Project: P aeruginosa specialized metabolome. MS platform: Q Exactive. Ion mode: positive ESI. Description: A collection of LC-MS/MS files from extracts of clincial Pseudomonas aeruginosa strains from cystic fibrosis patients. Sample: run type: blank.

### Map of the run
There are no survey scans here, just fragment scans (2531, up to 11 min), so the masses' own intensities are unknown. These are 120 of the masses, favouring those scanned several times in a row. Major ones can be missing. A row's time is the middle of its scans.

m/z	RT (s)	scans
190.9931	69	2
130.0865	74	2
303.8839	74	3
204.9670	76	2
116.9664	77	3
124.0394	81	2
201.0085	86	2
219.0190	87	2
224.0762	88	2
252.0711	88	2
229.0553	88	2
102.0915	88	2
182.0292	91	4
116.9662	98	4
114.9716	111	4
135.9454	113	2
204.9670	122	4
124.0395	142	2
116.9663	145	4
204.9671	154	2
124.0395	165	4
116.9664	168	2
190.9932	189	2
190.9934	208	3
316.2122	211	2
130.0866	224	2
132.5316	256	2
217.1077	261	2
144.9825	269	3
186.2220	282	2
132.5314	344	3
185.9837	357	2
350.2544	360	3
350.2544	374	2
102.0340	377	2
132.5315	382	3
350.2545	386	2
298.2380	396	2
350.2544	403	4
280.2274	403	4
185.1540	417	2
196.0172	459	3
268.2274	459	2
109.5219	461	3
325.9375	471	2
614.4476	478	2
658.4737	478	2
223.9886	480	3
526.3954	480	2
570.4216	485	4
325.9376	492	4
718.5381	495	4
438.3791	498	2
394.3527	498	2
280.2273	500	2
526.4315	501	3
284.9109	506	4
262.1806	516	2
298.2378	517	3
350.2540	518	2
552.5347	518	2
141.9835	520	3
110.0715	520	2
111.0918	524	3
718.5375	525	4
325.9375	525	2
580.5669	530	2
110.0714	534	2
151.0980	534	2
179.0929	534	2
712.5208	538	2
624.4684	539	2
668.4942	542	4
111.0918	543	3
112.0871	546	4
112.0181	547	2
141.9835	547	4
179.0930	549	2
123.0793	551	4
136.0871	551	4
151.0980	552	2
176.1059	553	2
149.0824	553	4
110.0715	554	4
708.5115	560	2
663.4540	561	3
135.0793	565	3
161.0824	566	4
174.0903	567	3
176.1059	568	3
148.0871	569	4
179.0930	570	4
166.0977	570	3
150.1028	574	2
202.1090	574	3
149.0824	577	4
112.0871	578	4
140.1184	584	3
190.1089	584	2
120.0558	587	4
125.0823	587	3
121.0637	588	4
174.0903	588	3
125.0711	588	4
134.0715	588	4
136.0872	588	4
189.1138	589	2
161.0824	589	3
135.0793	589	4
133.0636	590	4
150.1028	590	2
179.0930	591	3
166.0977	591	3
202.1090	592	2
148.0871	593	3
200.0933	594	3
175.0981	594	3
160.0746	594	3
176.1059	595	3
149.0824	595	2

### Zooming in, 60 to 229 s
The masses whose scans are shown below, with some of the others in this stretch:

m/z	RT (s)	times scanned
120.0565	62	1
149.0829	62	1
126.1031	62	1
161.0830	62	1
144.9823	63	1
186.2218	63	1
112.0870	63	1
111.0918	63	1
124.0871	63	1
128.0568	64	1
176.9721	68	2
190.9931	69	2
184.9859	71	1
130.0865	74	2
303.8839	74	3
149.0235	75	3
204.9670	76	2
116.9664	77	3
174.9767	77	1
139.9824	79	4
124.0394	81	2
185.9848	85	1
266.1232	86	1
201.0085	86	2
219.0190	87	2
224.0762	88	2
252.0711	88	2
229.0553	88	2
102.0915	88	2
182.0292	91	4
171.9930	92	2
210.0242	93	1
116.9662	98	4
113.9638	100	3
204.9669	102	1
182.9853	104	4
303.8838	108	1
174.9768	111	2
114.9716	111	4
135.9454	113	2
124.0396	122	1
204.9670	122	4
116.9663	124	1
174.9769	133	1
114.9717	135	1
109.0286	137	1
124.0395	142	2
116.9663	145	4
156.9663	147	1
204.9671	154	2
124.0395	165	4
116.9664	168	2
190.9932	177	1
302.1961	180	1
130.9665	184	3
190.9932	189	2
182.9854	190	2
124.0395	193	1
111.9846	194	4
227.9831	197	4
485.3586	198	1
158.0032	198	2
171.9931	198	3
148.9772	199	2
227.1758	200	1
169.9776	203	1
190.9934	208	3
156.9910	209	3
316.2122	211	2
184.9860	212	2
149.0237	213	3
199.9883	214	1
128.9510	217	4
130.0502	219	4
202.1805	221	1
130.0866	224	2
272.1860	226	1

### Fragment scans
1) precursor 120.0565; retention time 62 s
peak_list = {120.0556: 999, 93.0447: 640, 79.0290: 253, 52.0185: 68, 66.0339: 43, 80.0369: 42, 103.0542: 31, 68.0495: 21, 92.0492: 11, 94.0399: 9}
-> Losses from the precursor: HCN to 93.0447. Low-mass fragments fit 93.0447 C5H5N2+, 79.0290 C4H3N2+, 66.0339 C4H4N+, 52.0185 C3H2N+.

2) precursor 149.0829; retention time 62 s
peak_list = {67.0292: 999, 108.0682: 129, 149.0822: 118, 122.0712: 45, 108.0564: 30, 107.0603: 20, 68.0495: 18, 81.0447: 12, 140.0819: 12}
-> Likely formula C7H8N4 ([M+H]+, ion C7H9N4+). Estimated probability 0.89.
Possible structures for C7H8N4 [M+H]+ (probability):
  (2,6-dimethylpyrimidin-4-yl)cyanamide, Cc1cc(NC#N)nc(C)n1: 15%
  5,7-dimethyl-[1,2,4]triazolo[1,5-a]pyrimidine, Cc1cc(C)n2ncnc2n1: 10%
  5,7-dimethyl-[1,2,4]triazolo[4,3-c]pyrimidine, Cc1cc2nncn2c(C)n1: 5%
  5,7-Dimethyl-[1,2,4]triazolo[4,3-a]pyrimidine, Cc1cc(C)n2cnnc2n1: 3%
  not listed: 67%
Peak assignments:
  67.0292 C3H3N2+ (loss of C4H6N2)
  108.0682 C6H8N2+•
  122.0712 C6H8N3+ (loss of HCN)
  149.0822 C7H9N4+ precursor

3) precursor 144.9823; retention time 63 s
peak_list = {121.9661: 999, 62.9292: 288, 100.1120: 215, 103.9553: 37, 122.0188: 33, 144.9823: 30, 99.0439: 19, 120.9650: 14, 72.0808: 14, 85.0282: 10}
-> Likely inorganic or metal-containing ion. Estimated probability 0.80.

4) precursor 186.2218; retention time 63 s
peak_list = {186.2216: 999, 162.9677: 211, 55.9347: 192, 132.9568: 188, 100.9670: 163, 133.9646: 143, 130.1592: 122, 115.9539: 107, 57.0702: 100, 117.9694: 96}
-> Tentative composition C12H28N+.

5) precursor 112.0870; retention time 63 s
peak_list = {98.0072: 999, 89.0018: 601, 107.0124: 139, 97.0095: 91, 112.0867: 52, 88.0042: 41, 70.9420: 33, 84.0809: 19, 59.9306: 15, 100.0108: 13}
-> Likely formula C5H9N3 ([M+H]+, ion C5H10N3+). Much of the strong signal is not assigned to this ion.

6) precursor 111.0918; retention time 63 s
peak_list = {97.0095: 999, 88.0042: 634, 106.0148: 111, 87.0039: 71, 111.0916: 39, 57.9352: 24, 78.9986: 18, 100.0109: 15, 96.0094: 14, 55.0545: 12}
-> Tentative composition C6H11N2+. Another ion of the same compound would help confirm this. Much of the strong signal is not assigned to this ion.

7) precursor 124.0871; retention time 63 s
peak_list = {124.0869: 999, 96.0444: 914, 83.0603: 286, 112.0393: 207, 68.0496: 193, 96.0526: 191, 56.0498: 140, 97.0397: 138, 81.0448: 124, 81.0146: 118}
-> Tentative composition C6H10N3+.

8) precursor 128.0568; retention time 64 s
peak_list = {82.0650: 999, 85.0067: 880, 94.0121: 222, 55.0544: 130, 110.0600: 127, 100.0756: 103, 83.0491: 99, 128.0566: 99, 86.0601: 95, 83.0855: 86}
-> Tentative composition C3H6N5O+. This spectrum alone may not be enough to confirm it. Much of the strong signal is not assigned to this ion.

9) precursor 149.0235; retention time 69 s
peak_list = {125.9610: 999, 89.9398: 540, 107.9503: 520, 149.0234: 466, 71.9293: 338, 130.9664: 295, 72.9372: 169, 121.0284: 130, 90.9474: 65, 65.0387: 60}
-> Likely inorganic or metal-containing ion. Estimated probability 0.80.

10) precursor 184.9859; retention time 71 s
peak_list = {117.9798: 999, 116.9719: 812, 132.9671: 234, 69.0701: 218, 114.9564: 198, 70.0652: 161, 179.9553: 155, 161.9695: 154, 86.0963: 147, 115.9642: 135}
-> Likely inorganic or metal-containing ion. This scan alone may not settle the call. Estimated probability 0.78.

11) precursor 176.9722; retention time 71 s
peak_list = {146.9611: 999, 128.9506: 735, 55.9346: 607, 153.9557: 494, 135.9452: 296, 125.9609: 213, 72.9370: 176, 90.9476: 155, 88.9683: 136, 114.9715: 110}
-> Likely inorganic or metal-containing ion. Estimated probability 0.80.

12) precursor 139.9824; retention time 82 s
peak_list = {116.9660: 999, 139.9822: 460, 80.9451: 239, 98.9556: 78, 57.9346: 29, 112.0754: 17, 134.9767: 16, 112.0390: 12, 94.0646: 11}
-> Likely inorganic or metal-containing ion. Estimated probability 0.80.

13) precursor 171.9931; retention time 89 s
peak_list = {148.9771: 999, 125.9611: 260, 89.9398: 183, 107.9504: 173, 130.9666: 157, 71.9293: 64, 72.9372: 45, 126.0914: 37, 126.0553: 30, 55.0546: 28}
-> Likely inorganic or metal-containing ion. Estimated probability 0.80.

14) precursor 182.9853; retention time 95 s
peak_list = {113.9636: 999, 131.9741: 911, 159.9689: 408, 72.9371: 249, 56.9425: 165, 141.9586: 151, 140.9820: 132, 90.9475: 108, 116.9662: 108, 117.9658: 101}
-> Likely inorganic or metal-containing ion. Estimated probability 0.80.

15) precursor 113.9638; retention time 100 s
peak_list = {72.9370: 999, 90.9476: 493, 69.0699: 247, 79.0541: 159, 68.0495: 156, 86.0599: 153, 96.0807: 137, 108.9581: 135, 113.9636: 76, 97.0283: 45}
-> Likely iron adduct ion: FeC2H4NO+. Estimated probability 0.97.

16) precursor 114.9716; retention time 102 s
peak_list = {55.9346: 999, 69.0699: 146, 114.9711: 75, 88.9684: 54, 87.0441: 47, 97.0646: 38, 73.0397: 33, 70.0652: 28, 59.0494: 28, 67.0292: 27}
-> Likely iron adduct ion: FeC2H5NO+. Estimated probability 0.96.

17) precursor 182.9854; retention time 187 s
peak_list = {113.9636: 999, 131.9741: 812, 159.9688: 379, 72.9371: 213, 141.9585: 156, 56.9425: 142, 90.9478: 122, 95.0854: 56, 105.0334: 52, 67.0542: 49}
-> Likely inorganic or metal-containing ion. Estimated probability 0.80.

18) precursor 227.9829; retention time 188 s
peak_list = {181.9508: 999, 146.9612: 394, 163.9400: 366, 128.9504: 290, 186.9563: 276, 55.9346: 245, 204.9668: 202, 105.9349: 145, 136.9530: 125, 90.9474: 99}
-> Likely inorganic or metal-containing ion. Estimated probability 0.80.

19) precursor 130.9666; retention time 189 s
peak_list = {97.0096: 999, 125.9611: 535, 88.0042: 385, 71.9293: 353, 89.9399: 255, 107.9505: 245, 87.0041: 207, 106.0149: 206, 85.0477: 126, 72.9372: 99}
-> Likely iron adduct ion: FeC2H5NO2+. Estimated probability 0.97.

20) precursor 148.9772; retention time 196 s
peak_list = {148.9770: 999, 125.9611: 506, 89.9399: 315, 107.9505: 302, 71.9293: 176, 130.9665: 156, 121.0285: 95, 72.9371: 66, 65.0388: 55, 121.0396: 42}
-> Likely inorganic or metal-containing ion. Estimated probability 0.80.

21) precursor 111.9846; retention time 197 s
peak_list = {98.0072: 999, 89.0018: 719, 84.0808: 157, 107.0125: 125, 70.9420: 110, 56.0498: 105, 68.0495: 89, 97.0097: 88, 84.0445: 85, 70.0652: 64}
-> No annotation.

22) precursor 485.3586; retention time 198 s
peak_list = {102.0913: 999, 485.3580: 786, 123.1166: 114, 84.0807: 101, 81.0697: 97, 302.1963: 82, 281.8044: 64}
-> Likely CC1(C)CC(OC(=O)CCC(=O)OC2CC(C)(C)N(CCO)C(C)(C)C2)CC(C)(C)N1CCO (C26H48N2O6, [M+H]+). Estimated probability 0.71.
Possible structures for C26H48N2O6 [M+H]+ (probability):
  CC1(C)CC(OC(=O)CCC(=O)OC2CC(C)(C)N(CCO)C(C)(C)C2)CC(C)(C)N1CCO: 71%
  CCON1C(C)(C)CC(OC(=O)CCC(=O)OC2CC(C)(C)N(OCC)C(C)(C)C2)CC1(C)C: 4%
  not listed: 25%
Peak assignments:
  81.0697 C6H9+
  84.0807 C5H10N+ tetrahydropyridinium (piperidine type)
  102.0913 C5H12NO+
  123.1166 C9H15+
  302.1963 C15H28NO5+ (piece *OC(=O)CCC(=O)OC1CC(C)(C)N(CCO)C(C)(C)C1)
  485.3580 C26H49N2O6+ precursor

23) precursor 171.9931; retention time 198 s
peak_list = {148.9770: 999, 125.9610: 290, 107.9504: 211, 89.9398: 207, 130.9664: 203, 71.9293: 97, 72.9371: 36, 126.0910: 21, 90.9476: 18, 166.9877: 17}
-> Likely inorganic or metal-containing ion. Estimated probability 0.80.

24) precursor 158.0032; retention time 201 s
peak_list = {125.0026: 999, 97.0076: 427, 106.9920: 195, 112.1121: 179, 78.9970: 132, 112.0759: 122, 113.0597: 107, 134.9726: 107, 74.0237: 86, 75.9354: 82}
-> No annotation.

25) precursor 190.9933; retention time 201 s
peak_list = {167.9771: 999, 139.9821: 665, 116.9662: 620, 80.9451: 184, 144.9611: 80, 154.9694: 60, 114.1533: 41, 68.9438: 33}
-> Likely inorganic or metal-containing ion. Estimated probability 0.80.

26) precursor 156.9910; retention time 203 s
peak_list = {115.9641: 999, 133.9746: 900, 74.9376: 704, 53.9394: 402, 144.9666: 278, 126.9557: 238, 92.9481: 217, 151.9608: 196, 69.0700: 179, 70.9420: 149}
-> Likely inorganic or metal-containing ion. Estimated probability 0.80.

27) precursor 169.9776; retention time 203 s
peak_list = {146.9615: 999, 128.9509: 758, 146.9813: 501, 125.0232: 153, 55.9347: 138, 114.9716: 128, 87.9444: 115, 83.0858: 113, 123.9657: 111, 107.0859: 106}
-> Likely inorganic or metal-containing ion. Estimated probability 0.80.

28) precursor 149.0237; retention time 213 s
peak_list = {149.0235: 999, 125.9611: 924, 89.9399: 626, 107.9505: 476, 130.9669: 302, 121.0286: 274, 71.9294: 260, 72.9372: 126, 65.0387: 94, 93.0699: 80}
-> Likely inorganic or metal-containing ion. Estimated probability 0.80.

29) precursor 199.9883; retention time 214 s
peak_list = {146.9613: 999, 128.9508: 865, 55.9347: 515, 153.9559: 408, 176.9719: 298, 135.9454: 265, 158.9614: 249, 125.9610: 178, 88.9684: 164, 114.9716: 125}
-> Likely inorganic or metal-containing ion. Estimated probability 0.80.

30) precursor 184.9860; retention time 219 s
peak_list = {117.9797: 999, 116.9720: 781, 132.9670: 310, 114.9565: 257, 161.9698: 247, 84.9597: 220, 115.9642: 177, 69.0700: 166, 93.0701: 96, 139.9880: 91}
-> Likely inorganic or metal-containing ion. Estimated probability 0.80.

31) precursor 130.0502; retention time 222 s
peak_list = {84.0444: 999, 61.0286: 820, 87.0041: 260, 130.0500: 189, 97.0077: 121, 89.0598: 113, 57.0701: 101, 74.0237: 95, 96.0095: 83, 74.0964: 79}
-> Likely formula C5H7NO3 ([M+H]+, ion C5H8NO3+). Estimated probability 0.86.
Peak assignments:
  61.0286 C2H5O2+ (loss of C3H3NO)
  74.0237 C2H4NO2+ (loss of C3H4O)
  84.0444 C4H6NO+ (loss of CH2O2)
  130.0500 C5H8NO3+ precursor

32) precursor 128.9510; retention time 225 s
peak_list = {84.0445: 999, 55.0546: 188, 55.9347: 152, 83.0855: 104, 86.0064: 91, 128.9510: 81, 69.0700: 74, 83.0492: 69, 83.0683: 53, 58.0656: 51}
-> Tentative composition C2H3Cl2O2+. This spectrum alone may not be enough to confirm it. Much of the strong signal is not assigned to this ion.

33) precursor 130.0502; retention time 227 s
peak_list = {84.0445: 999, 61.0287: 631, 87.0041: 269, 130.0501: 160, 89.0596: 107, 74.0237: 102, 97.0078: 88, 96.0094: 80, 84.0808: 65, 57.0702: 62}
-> Likely formula C5H7NO3 ([M+H]+, ion C5H8NO3+). Estimated probability 0.86.
Possible structures for C5H7NO3 [M+H]+ (probability):
  Pyroglutamic acid, O=C1CCC(C(=O)O)N1: 19%
  2-amino-3-(oxiren-2-yl)propanoic acid, NC(CC1=CO1)C(=O)O: 4%
  4-Oxoproline, O=C1CNC(C(=O)O)C1: 4%
  not listed: 73%
Peak assignments:
  61.0287 C2H5O2+ (loss of C3H3NO)
  74.0237 C2H4NO2+ (loss of C3H4O)
  84.0445 C4H6NO+ (loss of CH2O2)
  130.0501 C5H8NO3+ precursor

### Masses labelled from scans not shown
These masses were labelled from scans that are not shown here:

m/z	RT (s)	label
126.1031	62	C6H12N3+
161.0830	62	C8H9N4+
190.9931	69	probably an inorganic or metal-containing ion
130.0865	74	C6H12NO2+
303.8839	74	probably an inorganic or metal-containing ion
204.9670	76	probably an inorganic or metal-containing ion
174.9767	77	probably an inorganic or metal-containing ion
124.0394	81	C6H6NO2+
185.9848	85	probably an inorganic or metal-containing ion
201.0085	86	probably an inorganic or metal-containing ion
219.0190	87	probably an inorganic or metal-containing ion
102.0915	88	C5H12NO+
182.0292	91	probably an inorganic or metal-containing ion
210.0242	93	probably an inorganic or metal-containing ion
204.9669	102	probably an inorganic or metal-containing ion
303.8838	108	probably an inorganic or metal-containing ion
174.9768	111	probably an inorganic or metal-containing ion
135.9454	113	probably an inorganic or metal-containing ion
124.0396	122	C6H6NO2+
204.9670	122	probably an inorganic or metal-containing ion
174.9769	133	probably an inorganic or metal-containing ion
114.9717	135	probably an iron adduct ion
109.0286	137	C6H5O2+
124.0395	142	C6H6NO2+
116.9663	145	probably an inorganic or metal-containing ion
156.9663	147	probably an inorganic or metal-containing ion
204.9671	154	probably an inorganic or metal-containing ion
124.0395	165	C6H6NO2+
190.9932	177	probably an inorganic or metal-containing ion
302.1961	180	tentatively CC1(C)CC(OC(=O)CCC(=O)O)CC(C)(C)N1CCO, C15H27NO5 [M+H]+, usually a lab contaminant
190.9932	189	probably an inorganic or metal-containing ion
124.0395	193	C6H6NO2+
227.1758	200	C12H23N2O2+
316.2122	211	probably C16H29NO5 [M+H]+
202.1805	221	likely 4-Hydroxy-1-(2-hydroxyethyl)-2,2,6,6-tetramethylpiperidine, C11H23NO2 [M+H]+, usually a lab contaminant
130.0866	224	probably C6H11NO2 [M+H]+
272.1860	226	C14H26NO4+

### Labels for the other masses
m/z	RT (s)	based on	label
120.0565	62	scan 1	not assigned
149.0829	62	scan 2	probably C7H8N4 [M+H]+
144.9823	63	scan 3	probably an inorganic or metal-containing ion
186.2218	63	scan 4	tentatively C12H28N+
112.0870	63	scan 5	probably C5H9N3 [M+H]+ (the spectrum may be mixed)
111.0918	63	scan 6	tentatively C6H11N2+ (the spectrum may be mixed)
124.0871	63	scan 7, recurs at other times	tentatively C6H10N3+ (perhaps background, or a peak's tail)
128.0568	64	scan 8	tentatively C3H6N5O+ (the spectrum may be mixed)
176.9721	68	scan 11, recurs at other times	probably an inorganic or metal-containing ion (perhaps background, or a peak's tail)
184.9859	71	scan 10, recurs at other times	probably an inorganic or metal-containing ion (perhaps background, or a peak's tail)
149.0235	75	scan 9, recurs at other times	probably an inorganic or metal-containing ion (perhaps background, or a peak's tail)
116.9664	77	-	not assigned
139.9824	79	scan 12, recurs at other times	probably an inorganic or metal-containing ion (perhaps background, or a peak's tail)
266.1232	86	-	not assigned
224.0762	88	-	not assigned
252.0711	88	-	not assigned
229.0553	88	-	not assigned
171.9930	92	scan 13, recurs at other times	probably an inorganic or metal-containing ion (perhaps background, or a peak's tail)
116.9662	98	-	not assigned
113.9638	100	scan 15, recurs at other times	probably an iron adduct ion (perhaps background, or a peak's tail)
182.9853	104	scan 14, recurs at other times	probably an inorganic or metal-containing ion (perhaps background, or a peak's tail)
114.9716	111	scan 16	probably an iron adduct ion
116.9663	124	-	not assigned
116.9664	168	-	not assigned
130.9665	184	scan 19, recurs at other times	probably an iron adduct ion (perhaps background, or a peak's tail)
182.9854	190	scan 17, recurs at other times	probably an inorganic or metal-containing ion (perhaps background, or a peak's tail)
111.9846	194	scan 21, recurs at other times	not assigned (perhaps background, or a peak's tail)
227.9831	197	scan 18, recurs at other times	probably an inorganic or metal-containing ion (perhaps background, or a peak's tail)
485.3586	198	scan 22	likely CC1(C)CC(OC(=O)CCC(=O)OC2CC(C)(C)N(CCO)C(C)(C)C2)CC(C)(C)N1CCO, C26H48N2O6 [M+H]+, usually a lab contaminant
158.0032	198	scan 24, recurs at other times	not assigned (perhaps background, or a peak's tail)
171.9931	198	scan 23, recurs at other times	probably an inorganic or metal-containing ion (perhaps background, or a peak's tail)
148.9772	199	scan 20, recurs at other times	probably an inorganic or metal-containing ion (perhaps background, or a peak's tail)
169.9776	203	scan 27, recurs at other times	probably an inorganic or metal-containing ion (perhaps background, or a peak's tail)
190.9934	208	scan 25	probably an inorganic or metal-containing ion
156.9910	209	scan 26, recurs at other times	probably an inorganic or metal-containing ion (perhaps background, or a peak's tail)
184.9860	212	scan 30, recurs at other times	probably an inorganic or metal-containing ion (perhaps background, or a peak's tail)
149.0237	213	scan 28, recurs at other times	probably an inorganic or metal-containing ion (perhaps background, or a peak's tail)
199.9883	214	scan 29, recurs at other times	probably an inorganic or metal-containing ion (perhaps background, or a peak's tail)
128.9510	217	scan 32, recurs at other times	tentatively C2H3Cl2O2+ (the spectrum may be mixed) (perhaps background, or a peak's tail)
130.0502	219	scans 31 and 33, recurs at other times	probably C5H7NO3 [M+H]+ (perhaps background, or a peak's tail)